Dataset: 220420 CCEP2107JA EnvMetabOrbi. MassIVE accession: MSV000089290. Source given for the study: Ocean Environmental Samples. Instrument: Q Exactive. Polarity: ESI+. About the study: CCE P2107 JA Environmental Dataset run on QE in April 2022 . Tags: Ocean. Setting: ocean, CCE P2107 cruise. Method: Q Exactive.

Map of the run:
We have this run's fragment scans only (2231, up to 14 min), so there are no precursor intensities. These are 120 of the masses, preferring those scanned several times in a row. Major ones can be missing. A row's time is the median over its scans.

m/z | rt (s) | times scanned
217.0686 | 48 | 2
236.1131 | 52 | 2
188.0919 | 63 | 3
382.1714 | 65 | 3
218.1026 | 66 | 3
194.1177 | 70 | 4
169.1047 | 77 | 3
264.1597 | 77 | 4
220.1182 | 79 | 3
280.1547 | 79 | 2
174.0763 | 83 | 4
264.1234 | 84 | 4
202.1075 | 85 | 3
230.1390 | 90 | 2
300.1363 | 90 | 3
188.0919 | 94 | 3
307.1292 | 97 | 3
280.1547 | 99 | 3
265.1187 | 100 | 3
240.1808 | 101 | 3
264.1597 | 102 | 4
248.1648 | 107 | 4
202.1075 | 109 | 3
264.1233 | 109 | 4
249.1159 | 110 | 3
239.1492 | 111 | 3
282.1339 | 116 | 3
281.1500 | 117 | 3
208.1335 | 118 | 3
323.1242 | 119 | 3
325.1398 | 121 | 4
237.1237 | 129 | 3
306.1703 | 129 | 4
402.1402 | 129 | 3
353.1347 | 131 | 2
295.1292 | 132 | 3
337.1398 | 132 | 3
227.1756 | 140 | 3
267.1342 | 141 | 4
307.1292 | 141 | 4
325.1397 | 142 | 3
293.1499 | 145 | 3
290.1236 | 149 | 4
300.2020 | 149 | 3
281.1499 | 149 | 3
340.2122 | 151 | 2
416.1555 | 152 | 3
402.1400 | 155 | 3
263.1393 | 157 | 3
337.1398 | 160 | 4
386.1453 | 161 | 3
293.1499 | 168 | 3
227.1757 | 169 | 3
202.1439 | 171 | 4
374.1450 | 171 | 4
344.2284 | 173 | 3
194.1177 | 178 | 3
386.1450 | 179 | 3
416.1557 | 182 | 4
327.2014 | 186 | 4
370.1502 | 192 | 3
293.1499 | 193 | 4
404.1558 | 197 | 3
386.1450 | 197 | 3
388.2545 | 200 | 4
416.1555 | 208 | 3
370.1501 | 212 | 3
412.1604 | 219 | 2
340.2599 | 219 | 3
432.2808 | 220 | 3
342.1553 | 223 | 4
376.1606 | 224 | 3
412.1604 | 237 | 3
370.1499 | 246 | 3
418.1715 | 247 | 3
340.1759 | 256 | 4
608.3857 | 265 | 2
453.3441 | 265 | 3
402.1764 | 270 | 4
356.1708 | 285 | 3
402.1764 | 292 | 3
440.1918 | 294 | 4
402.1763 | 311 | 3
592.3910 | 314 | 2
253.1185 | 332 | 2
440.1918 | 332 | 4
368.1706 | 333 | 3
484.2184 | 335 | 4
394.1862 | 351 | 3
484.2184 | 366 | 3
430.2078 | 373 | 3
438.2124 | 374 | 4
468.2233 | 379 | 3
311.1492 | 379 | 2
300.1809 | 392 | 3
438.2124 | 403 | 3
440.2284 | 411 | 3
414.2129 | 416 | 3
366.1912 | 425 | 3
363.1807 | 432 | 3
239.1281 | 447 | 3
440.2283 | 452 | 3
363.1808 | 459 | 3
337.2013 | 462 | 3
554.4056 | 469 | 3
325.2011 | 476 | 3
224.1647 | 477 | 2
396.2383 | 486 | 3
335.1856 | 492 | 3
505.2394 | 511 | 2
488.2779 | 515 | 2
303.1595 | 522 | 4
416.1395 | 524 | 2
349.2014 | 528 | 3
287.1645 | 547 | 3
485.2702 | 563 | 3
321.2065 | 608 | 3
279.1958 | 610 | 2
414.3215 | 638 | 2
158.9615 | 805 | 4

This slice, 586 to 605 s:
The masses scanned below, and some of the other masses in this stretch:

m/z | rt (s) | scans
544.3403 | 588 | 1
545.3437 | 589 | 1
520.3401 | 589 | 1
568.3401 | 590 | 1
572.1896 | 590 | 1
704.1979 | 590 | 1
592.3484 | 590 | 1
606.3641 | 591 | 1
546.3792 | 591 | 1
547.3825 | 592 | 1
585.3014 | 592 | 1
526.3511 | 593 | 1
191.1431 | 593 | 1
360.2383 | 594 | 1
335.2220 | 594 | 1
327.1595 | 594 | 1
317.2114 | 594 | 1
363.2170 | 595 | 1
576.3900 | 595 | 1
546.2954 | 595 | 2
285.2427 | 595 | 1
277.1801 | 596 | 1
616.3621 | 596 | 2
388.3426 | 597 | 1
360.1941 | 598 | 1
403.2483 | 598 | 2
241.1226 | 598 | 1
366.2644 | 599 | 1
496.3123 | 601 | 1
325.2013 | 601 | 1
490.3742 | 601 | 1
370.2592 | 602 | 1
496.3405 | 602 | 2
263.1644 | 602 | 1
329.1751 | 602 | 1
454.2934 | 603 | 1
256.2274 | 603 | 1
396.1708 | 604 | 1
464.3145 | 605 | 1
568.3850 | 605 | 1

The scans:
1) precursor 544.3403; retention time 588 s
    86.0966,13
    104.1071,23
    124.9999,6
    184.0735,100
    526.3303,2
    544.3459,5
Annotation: [M+H]+ of LPC 20:4, C28H50NO7P (rule-based lipid annotation).
Fragment ions: 86.0966 C5H12N+ | 104.1071 C5H14NO+ | 124.9999 C2H6O4P+ | 184.0735 C5H15NO4P+ | 544.3459 C28H51NO7P+ precursor

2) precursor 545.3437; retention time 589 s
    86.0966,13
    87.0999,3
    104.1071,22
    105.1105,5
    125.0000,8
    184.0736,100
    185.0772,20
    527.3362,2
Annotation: A weak lead: LPC 20:4, C28H50NO7P, [M+H]+. The selected precursor is its M+1 isotope peak. Estimated probability 0.58.

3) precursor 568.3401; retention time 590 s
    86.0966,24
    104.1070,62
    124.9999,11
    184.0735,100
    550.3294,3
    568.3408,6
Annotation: Lipid: LPC 22:6 (C30H50NO7P, [M+H]+). The chain is known only by its carbons and double bonds.
Fragment ions: 86.0966 C5H12N+ | 104.1070 C5H14NO+ | 124.9999 C2H6O4P+ | 184.0735 C5H15NO4P+ | 568.3408 C30H51NO7P+ precursor

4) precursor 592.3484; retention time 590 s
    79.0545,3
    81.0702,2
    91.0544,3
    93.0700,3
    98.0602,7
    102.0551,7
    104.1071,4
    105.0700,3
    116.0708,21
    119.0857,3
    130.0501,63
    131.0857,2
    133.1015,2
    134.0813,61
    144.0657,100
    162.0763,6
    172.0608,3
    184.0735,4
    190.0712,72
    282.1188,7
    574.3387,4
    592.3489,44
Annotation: Level 4: C32H50NO9+.
Fragment ions: 98.0602 C5H8NO+ | 102.0551 C4H8NO2+ | 104.1071 C5H14NO+ | 116.0708 C5H10NO2+ | 130.0501 C5H8NO3+ | 134.0813 C5H12NO3+ | 144.0657 C6H10NO3+ | 162.0763 C6H12NO4+ | 190.0712 C7H12NO5+ | 282.1188 C10H20NO8+ | 592.3489 C32H50NO9+ precursor

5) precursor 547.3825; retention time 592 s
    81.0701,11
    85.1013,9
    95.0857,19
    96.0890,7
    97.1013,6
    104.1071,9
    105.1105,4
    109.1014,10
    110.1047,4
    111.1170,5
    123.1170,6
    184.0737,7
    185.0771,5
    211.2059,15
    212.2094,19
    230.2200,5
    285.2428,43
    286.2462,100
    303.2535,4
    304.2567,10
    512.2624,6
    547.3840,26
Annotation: Small ions: 123.1170 C9H15+, 109.1014 C8H13+, 104.1071 C5H14NO+, 97.1013 C7H13+, 95.0857 C7H11+, 85.1013 C6H13+, 81.0701 C6H9+.

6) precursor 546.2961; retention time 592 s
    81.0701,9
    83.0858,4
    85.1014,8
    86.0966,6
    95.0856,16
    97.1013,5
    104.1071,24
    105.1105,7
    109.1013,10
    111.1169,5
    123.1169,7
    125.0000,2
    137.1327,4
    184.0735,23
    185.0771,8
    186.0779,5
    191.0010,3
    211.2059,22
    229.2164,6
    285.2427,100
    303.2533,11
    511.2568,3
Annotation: Composition C23H48NO11S+; not identified further. Estimated probability 0.99. Class: Glycerolipids.
Fragment ions: 81.0701 C6H9+ | 83.0858 C6H11+ | 85.1014 C6H13+ | 95.0856 C7H11+ | 97.1013 C7H13+ | 109.1013 C8H13+ | 111.1169 C8H15+ | 123.1169 C9H15+ | 211.2059 C14H27O+ | 229.2164 C14H29O2+ | 285.2427 C17H33O3+ | 303.2533 C17H35O4+

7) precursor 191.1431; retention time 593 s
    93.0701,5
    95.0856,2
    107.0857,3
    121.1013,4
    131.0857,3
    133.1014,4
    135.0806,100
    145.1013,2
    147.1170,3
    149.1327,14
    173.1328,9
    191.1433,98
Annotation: Composition C13H19O+; not identified further. Estimated probability 1.00.
Fragment ions: 93.0701 C7H9+ (loss of C6H10O) | 135.0806 C9H11O+ (loss of C4H8) | 149.1327 C11H17+ (loss of C2H2O) | 173.1328 C13H17+ (loss of H2O) | 191.1433 C13H19O+ precursor

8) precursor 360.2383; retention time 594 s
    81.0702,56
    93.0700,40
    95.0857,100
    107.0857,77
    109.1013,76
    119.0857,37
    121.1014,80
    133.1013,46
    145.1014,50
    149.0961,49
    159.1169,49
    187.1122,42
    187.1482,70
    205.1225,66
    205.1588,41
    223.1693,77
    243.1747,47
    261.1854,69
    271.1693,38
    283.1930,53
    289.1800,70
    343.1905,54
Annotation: C18H34NO6+; most likely C18H30O6 as [M+NH4]+. No structure assigned. Estimated probability 0.99.
Fragment ions: 81.0702 C6H9+ | 93.0700 C7H9+ | 95.0857 C7H11+ | 107.0857 C8H11+ | 109.1013 C8H13+ | 119.0857 C9H11+ | 149.0961 C10H13O+ | 159.1169 C12H15+ | 187.1122 C13H15O+ | 187.1482 C14H19+ | 223.1693 C14H23O2+ | 243.1747 C17H23O+ | 261.1854 C17H25O2+ | 271.1693 C18H23O2+ | 289.1800 C18H25O3+

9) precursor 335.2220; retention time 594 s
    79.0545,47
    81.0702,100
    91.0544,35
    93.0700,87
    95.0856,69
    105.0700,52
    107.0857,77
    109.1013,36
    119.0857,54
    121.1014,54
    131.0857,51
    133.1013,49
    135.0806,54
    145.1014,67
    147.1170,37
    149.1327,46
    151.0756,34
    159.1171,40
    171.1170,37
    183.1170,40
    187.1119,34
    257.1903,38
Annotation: Composition C20H31O4+; not identified further. This ion alone may not settle the call. Estimated probability 0.98.
Fragment ions: 79.0545 C6H7+ | 81.0702 C6H9+ | 91.0544 C7H7+ | 93.0700 C7H9+ | 95.0856 C7H11+ | 105.0700 C8H9+ | 107.0857 C8H11+ | 109.1013 C8H13+ | 119.0857 C9H11+ | 131.0857 C10H11+ | 135.0806 C9H11O+ | 147.1170 C11H15+ | 149.1327 C11H17+ | 151.0756 C9H11O2+ | 159.1171 C12H15+ | 171.1170 C13H15+ | 183.1170 C14H15+ | 187.1119 C13H15O+ | 257.1903 C18H25O+ (loss of C2H6O3)

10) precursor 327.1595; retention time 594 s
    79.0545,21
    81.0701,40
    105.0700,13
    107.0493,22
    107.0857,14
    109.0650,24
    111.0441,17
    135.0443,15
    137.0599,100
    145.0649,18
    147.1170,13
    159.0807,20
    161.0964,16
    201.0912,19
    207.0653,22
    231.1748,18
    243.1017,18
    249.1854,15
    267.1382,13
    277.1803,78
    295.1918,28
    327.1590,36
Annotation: Best ion formula, uncertain: C20H23O4+. Estimated probability 0.77.
Fragment ions: 79.0545 C6H7+ | 81.0701 C6H9+ | 105.0700 C8H9+ | 107.0493 C7H7O+ | 107.0857 C8H11+ | 109.0650 C7H9O+ | 111.0441 C6H7O2+ | 135.0443 C8H7O2+ | 137.0599 C8H9O2+ | 145.0649 C10H9O+ | 147.1170 C11H15+ | 159.0807 C11H11O+ | 161.0964 C11H13O+ | 201.0912 C13H13O2+ | 207.0653 C11H11O4+ | 243.1017 C15H15O3+ (loss of C5H8O) | 267.1382 C18H19O2+ (loss of C2H4O2) | 327.1590 C20H23O4+ precursor

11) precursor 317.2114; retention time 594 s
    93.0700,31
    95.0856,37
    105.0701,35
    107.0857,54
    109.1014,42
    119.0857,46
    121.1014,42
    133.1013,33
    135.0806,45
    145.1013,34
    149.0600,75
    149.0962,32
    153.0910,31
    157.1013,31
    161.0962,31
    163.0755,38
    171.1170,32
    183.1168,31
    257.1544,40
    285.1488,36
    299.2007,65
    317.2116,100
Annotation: Composition C20H29O3+; not identified further. Estimated probability 1.00.
Fragment ions: 93.0700 C7H9+ | 95.0856 C7H11+ | 105.0701 C8H9+ | 107.0857 C8H11+ | 109.1014 C8H13+ | 119.0857 C9H11+ | 135.0806 C9H11O+ | 149.0600 C9H9O2+ | 149.0962 C10H13O+ | 153.0910 C9H13O2+ | 157.1013 C12H13+ | 161.0962 C11H13O+ | 163.0755 C10H11O2+ | 171.1170 C13H15+ | 183.1168 C14H15+ | 257.1544 C17H21O2+ (loss of C3H8O) | 299.2007 C20H27O2+ (loss of H2O) | 317.2116 C20H29O3+ precursor

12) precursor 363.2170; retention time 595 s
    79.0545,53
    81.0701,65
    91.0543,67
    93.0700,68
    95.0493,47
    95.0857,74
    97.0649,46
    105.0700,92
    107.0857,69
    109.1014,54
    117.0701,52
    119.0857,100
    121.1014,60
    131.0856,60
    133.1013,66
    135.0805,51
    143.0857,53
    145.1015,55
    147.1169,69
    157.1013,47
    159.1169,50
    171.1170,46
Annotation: C21H31O5+; most likely C21H30O5 as [M+H]+. No structure assigned. Estimated probability 0.84.
Fragment ions: 79.0545 C6H7+ | 81.0701 C6H9+ | 91.0543 C7H7+ | 93.0700 C7H9+ | 95.0493 C6H7O+ | 95.0857 C7H11+ | 97.0649 C6H9O+ | 105.0700 C8H9+ | 107.0857 C8H11+ | 109.1014 C8H13+ | 117.0701 C9H9+ | 119.0857 C9H11+ | 131.0856 C10H11+ | 135.0805 C9H11O+ | 143.0857 C11H11+ | 147.1169 C11H15+ | 157.1013 C12H13+ | 159.1169 C12H15+ | 171.1170 C13H15+

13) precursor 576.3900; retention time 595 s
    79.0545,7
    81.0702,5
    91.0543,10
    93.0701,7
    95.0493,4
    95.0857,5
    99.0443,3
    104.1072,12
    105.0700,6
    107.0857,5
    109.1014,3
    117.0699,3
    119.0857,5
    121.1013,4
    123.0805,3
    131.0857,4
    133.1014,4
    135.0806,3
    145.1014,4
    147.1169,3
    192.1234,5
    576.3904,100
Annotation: Composition C33H54NO7+; not identified further. Estimated probability 0.99.
Fragment ions: 79.0545 C6H7+ | 81.0702 C6H9+ | 91.0543 C7H7+ | 93.0701 C7H9+ | 95.0493 C6H7O+ | 95.0857 C7H11+ | 99.0443 C5H7O2+ | 104.1072 C5H14NO+ | 105.0700 C8H9+ | 107.0857 C8H11+ | 109.1014 C8H13+ | 117.0699 C9H9+ | 119.0857 C9H11+ | 123.0805 C8H11O+ | 131.0857 C10H11+ | 135.0806 C9H11O+ | 147.1169 C11H15+ | 192.1234 C8H18NO4+ | 576.3904 C33H54NO7+ precursor

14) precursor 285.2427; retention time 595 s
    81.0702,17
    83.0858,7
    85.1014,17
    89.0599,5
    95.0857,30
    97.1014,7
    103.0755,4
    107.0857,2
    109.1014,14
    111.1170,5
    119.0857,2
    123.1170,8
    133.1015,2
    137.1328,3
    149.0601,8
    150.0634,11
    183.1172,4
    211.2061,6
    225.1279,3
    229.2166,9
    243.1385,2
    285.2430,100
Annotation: Composition C17H33O3+; not identified further. Possibly formed in the source. Estimated probability 1.00.
Fragment ions: 81.0702 C6H9+ | 83.0858 C6H11+ | 85.1014 C6H13+ | 95.0857 C7H11+ | 97.1014 C7H13+ | 103.0755 C5H11O2+ | 107.0857 C8H11+ | 109.1014 C8H13+ | 111.1170 C8H15+ | 119.0857 C9H11+ | 123.1170 C9H15+ | 137.1328 C10H17+ | 211.2061 C14H27O+ (loss of C3H6O2) | 229.2166 C14H29O2+ (loss of C3H4O) | 285.2430 C17H33O3+ precursor

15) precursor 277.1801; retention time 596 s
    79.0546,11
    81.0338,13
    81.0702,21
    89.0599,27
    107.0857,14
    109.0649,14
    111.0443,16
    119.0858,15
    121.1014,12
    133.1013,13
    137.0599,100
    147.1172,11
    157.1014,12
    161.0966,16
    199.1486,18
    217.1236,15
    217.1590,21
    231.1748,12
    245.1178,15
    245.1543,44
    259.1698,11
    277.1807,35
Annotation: Composition C17H25O3+; not identified further. Estimated probability 1.00.
Fragment ions: 79.0546 C6H7+ | 81.0338 C5H5O+ | 81.0702 C6H9+ | 107.0857 C8H11+ | 109.0649 C7H9O+ | 111.0443 C6H7O2+ | 119.0858 C9H11+ | 137.0599 C8H9O2+ | 147.1172 C11H15+ | 157.1014 C12H13+ | 161.0966 C11H13O+ | 199.1486 C15H19+ (loss of C2H6O3) | 217.1236 C14H17O2+ (loss of C3H8O) | 217.1590 C15H21O+ (loss of C2H4O2) | 231.1748 C16H23O+ (loss of CH2O2) | 245.1543 C16H21O2+ (loss of CH4O) | 259.1698 C17H23O2+ (loss of H2O) | 277.1807 C17H25O3+ precursor

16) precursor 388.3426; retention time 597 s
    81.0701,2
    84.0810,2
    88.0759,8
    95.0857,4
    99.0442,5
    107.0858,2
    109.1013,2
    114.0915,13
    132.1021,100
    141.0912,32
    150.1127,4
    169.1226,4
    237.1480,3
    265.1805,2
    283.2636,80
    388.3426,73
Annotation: C22H46NO4+; most likely C22H45NO4 as [M+H]+. No structure assigned. Estimated probability 0.98.
Fragment ions: 88.0759 C4H10NO+ | 95.0857 C7H11+ | 99.0442 C5H7O2+ | 114.0915 C6H12NO+ | 132.1021 C6H14NO2+ | 141.0912 C8H13O2+ | 283.2636 C18H35O2+ | 388.3426 C22H46NO4+ precursor
Candidates for C22H45NO4 [M+H]+, with the chance of each: 43% 2-[bis(2-hydroxyethyl)amino]ethyl hexadecanoate, CCCCCCCCCCCCCCCC(=O)OCCN(CCO)CCO | 57% none of these

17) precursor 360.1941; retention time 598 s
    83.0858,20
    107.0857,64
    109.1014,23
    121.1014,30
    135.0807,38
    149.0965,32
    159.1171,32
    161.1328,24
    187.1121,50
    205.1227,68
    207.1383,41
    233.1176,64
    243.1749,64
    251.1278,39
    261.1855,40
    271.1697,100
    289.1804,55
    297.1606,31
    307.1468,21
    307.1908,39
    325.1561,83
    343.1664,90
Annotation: Composition C18H31ClNO4+; not identified further. Estimated probability 0.91.
Fragment ions: 83.0858 C6H11+ | 107.0857 C8H11+ | 109.1014 C8H13+ | 135.0807 C9H11O+ | 149.0965 C10H13O+ | 159.1171 C12H15+ | 161.1328 C12H17+ | 187.1121 C13H15O+ | 207.1383 C13H19O2+ | 243.1749 C17H23O+ | 261.1855 C17H25O2+ | 307.1468 C18H24ClO2+ (loss of 2 H2O + NH3) | 325.1561 C18H26ClO3+ (loss of H2O + NH3)

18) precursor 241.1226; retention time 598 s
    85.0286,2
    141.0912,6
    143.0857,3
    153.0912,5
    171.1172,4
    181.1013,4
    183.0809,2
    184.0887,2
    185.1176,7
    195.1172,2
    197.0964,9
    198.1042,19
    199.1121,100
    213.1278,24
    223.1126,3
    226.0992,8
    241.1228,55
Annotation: Composition C16H17O2+; not identified further. Estimated probability 1.00.
Fragment ions: 141.0912 C8H13O2+ | 153.0912 C9H13O2+ (loss of C7H4) | 181.1013 C14H13+ (loss of C2H4O2) | 197.0964 C14H13O+ (loss of C2H4O) | 198.1042 C14H14O+• | 199.1121 C14H15O+ (loss of C2H2O) | 213.1278 C15H17O+ (loss of CO) | 241.1228 C16H17O2+ precursor

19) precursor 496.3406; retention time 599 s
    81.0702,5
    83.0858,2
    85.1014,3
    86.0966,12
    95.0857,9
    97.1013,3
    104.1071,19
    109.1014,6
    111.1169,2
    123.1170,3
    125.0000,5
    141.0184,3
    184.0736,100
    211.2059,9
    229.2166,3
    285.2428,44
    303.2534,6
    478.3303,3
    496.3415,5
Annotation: Fragments are those of a lysophosphatidylcholine. Mass fits LPC 16:0, C24H50NO7P, as [M+H]+.
Fragment ions: 81.0702 C6H9+ | 86.0966 C5H12N+ | 95.0857 C7H11+ | 104.1071 C5H14NO+ | 109.1014 C8H13+ | 125.0000 C2H6O4P+ | 184.0736 C5H15NO4P+ | 211.2059 C14H27O+ | 285.2428 C17H33O3+ | 303.2534 C17H35O4+ | 496.3415 C24H51NO7P+ precursor

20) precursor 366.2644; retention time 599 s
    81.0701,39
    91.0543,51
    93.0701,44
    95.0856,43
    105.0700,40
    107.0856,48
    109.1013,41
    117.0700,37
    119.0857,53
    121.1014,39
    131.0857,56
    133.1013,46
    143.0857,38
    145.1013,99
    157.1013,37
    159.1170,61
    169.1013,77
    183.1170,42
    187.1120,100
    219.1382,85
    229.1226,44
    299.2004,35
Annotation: C21H36NO4+; most likely C21H32O4 as [M+NH4]+. No structure assigned. Estimated probability 0.95.
Fragment ions: 81.0701 C6H9+ | 91.0543 C7H7+ | 93.0701 C7H9+ | 95.0856 C7H11+ | 105.0700 C8H9+ | 107.0856 C8H11+ | 109.1013 C8H13+ | 117.0700 C9H9+ | 119.0857 C9H11+ | 131.0857 C10H11+ | 143.0857 C11H11+ | 157.1013 C12H13+ | 159.1170 C12H15+ | 169.1013 C13H13+ | 183.1170 C14H15+ | 187.1120 C13H15O+ | 219.1382 C14H19O2+ | 299.2004 C20H27O2+

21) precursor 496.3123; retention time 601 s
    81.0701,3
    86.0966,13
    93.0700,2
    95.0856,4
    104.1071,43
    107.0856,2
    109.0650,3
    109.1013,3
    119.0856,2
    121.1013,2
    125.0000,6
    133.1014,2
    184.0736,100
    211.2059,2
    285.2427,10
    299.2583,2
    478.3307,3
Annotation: Small ions: 104.1071 C5H14NO+, 86.0966 C5H12N+. Commonly read as 104.1071 (choline), though other structures fit.

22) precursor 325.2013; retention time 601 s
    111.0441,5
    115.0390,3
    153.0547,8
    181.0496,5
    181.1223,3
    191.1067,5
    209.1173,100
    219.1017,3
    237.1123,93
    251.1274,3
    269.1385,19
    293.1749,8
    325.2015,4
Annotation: Best ion formula, uncertain: C18H29O5+. Estimated probability 0.84.
Fragment ions: 111.0441 C6H7O2+ | 153.0547 C8H9O3+ | 181.0496 C9H9O4+ | 191.1067 C12H15O2+ | 209.1173 C12H17O3+ | 237.1123 C13H17O4+ (loss of C5H12O) | 269.1385 C14H21O5+ (loss of C4H8) | 293.1749 C17H25O4+ (loss of CH4O) | 325.2015 C18H29O5+ precursor

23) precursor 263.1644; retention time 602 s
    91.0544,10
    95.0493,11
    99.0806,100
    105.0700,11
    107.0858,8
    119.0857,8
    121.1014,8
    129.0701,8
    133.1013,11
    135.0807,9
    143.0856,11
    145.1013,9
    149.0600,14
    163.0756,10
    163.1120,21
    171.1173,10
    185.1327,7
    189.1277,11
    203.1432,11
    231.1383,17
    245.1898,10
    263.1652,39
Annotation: Composition C16H23O3+; not identified further. Estimated probability 1.00.
Fragment ions: 91.0544 C7H7+ | 95.0493 C6H7O+ | 99.0806 C6H11O+ | 105.0700 C8H9+ | 107.0858 C8H11+ | 119.0857 C9H11+ | 129.0701 C10H9+ | 135.0807 C9H11O+ | 143.0856 C11H11+ | 149.0600 C9H9O2+ | 163.0756 C10H11O2+ | 163.1120 C11H15O+ | 171.1173 C13H15+ (loss of C3H8O3) | 185.1327 C14H17+ (loss of C2H6O3) | 189.1277 C13H17O+ (loss of C3H6O2) | 203.1432 C14H19O+ (loss of C2H4O2) | 231.1383 C15H19O2+ (loss of CH4O) | 263.1652 C16H23O3+ precursor

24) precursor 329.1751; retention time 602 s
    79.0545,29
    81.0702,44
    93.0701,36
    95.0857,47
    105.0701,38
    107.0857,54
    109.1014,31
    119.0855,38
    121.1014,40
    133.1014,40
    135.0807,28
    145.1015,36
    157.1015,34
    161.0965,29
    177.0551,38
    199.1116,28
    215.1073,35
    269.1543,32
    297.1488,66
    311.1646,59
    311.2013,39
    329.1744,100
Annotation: Composition C20H25O4+; not identified further. Estimated probability 1.00.
Fragment ions: 79.0545 C6H7+ | 81.0702 C6H9+ | 93.0701 C7H9+ | 95.0857 C7H11+ | 105.0701 C8H9+ | 107.0857 C8H11+ | 109.1014 C8H13+ | 119.0855 C9H11+ | 135.0807 C9H11O+ | 157.1015 C12H13+ | 161.0965 C11H13O+ | 177.0551 C10H9O3+ | 199.1116 C14H15O+ | 215.1073 C14H15O2+ | 269.1543 C18H21O2+ (loss of C2H4O2) | 297.1488 C19H21O3+ (loss of CH4O) | 311.1646 C20H23O3+ (loss of H2O) | 329.1744 C20H25O4+ precursor

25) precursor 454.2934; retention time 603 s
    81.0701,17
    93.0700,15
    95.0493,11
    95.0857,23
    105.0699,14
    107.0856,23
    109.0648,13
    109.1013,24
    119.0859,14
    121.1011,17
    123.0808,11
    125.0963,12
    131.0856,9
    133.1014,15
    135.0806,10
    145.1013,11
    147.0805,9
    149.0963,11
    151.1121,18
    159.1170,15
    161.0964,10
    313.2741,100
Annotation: Lipid: LPE 16:0 (C21H44NO7P, [M+H]+).
Fragment ions: 81.0701 C6H9+ | 93.0700 C7H9+ | 95.0493 C6H7O+ | 95.0857 C7H11+ | 105.0699 C8H9+ | 107.0856 C8H11+ | 109.0648 C7H9O+ | 109.1013 C8H13+ | 119.0859 C9H11+ | 123.0808 C8H11O+ | 125.0963 C8H13O+ | 131.0856 C10H11+ | 135.0806 C9H11O+ | 147.0805 C10H11O+ | 149.0963 C10H13O+ | 151.1121 C10H15O+ | 159.1170 C12H15+ | 161.0964 C11H13O+ | 313.2741 C19H37O3+

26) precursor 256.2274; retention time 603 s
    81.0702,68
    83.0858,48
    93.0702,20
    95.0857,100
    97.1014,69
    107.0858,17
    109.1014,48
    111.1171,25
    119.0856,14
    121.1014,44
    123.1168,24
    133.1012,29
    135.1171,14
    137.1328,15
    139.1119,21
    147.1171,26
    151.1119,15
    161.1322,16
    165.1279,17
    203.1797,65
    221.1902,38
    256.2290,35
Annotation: Composition C15H30NO2+; not identified further. Estimated probability 0.99.
Fragment ions: 81.0702 C6H9+ | 83.0858 C6H11+ | 93.0702 C7H9+ | 95.0857 C7H11+ | 97.1014 C7H13+ | 107.0858 C8H11+ | 109.1014 C8H13+ | 111.1171 C8H15+ | 119.0856 C9H11+ | 123.1168 C9H15+ | 135.1171 C10H15+ | 137.1328 C10H17+ | 139.1119 C9H15O+ | 161.1322 C12H17+ | 203.1797 C15H23+ (loss of 2 H2O + NH3) | 221.1902 C15H25O+ (loss of H2O + NH3) | 256.2290 C15H30NO2+ precursor

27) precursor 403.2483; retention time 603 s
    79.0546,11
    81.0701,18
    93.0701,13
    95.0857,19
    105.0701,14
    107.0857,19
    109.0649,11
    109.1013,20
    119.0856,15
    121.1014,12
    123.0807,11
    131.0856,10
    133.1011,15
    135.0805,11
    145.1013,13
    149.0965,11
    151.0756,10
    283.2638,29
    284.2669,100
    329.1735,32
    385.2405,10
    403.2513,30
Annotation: C24H35O5+; most likely C24H34O5 as [M+H]+. No structure assigned. Estimated probability 0.78.
Fragment ions: 79.0546 C6H7+ | 81.0701 C6H9+ | 93.0701 C7H9+ | 95.0857 C7H11+ | 105.0701 C8H9+ | 107.0857 C8H11+ | 109.0649 C7H9O+ | 109.1013 C8H13+ | 119.0856 C9H11+ | 123.0807 C8H11O+ | 131.0856 C10H11+ | 135.0805 C9H11O+ | 149.0965 C10H13O+ | 151.0756 C9H11O2+ | 403.2513 C24H35O5+ precursor

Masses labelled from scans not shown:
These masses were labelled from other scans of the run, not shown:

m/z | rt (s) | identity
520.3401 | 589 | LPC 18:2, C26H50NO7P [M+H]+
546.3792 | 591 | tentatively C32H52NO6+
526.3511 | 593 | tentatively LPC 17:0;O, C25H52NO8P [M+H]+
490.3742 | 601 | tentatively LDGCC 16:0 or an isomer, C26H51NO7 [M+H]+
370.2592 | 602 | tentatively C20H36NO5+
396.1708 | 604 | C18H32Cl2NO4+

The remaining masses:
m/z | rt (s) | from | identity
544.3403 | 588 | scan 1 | LPC 20:4, C28H50NO7P [M+H]+
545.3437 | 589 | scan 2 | perhaps an isotope peak of C28H51NO7P+
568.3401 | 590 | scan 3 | LPC 22:6, C30H50NO7P [M+H]+
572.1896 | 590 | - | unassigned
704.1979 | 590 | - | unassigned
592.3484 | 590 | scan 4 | C32H50NO9+
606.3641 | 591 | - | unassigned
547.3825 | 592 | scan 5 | unassigned
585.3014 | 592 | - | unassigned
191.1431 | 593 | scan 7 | C13H19O+
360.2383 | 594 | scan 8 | probably C18H30O6 [M+NH4]+
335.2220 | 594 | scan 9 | probably C20H31O4+
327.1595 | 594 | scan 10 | tentatively C20H23O4+
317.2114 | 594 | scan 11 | C20H29O3+
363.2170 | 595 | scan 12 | probably C21H30O5 [M+H]+
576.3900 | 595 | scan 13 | C33H54NO7+
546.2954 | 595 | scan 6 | C23H48NO11S+
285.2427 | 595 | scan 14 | C17H33O3+
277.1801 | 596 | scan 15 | C17H25O3+
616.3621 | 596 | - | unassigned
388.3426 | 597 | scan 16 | probably C22H45NO4 [M+H]+
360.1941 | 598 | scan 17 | C18H31ClNO4+
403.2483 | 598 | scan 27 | probably C24H34O5 [M+H]+
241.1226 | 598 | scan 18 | C16H17O2+
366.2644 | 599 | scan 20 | probably C21H32O4 [M+NH4]+
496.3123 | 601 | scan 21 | unassigned
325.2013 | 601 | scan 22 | tentatively C18H29O5+
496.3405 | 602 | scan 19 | LPC 16:0, C24H50NO7P [M+H]+
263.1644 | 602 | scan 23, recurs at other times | C16H23O3+ (perhaps background, or a peak's tail)
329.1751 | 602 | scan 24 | C20H25O4+
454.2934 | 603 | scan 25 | LPE 16:0, C21H44NO7P [M+H]+
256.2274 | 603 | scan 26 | C15H30NO2+
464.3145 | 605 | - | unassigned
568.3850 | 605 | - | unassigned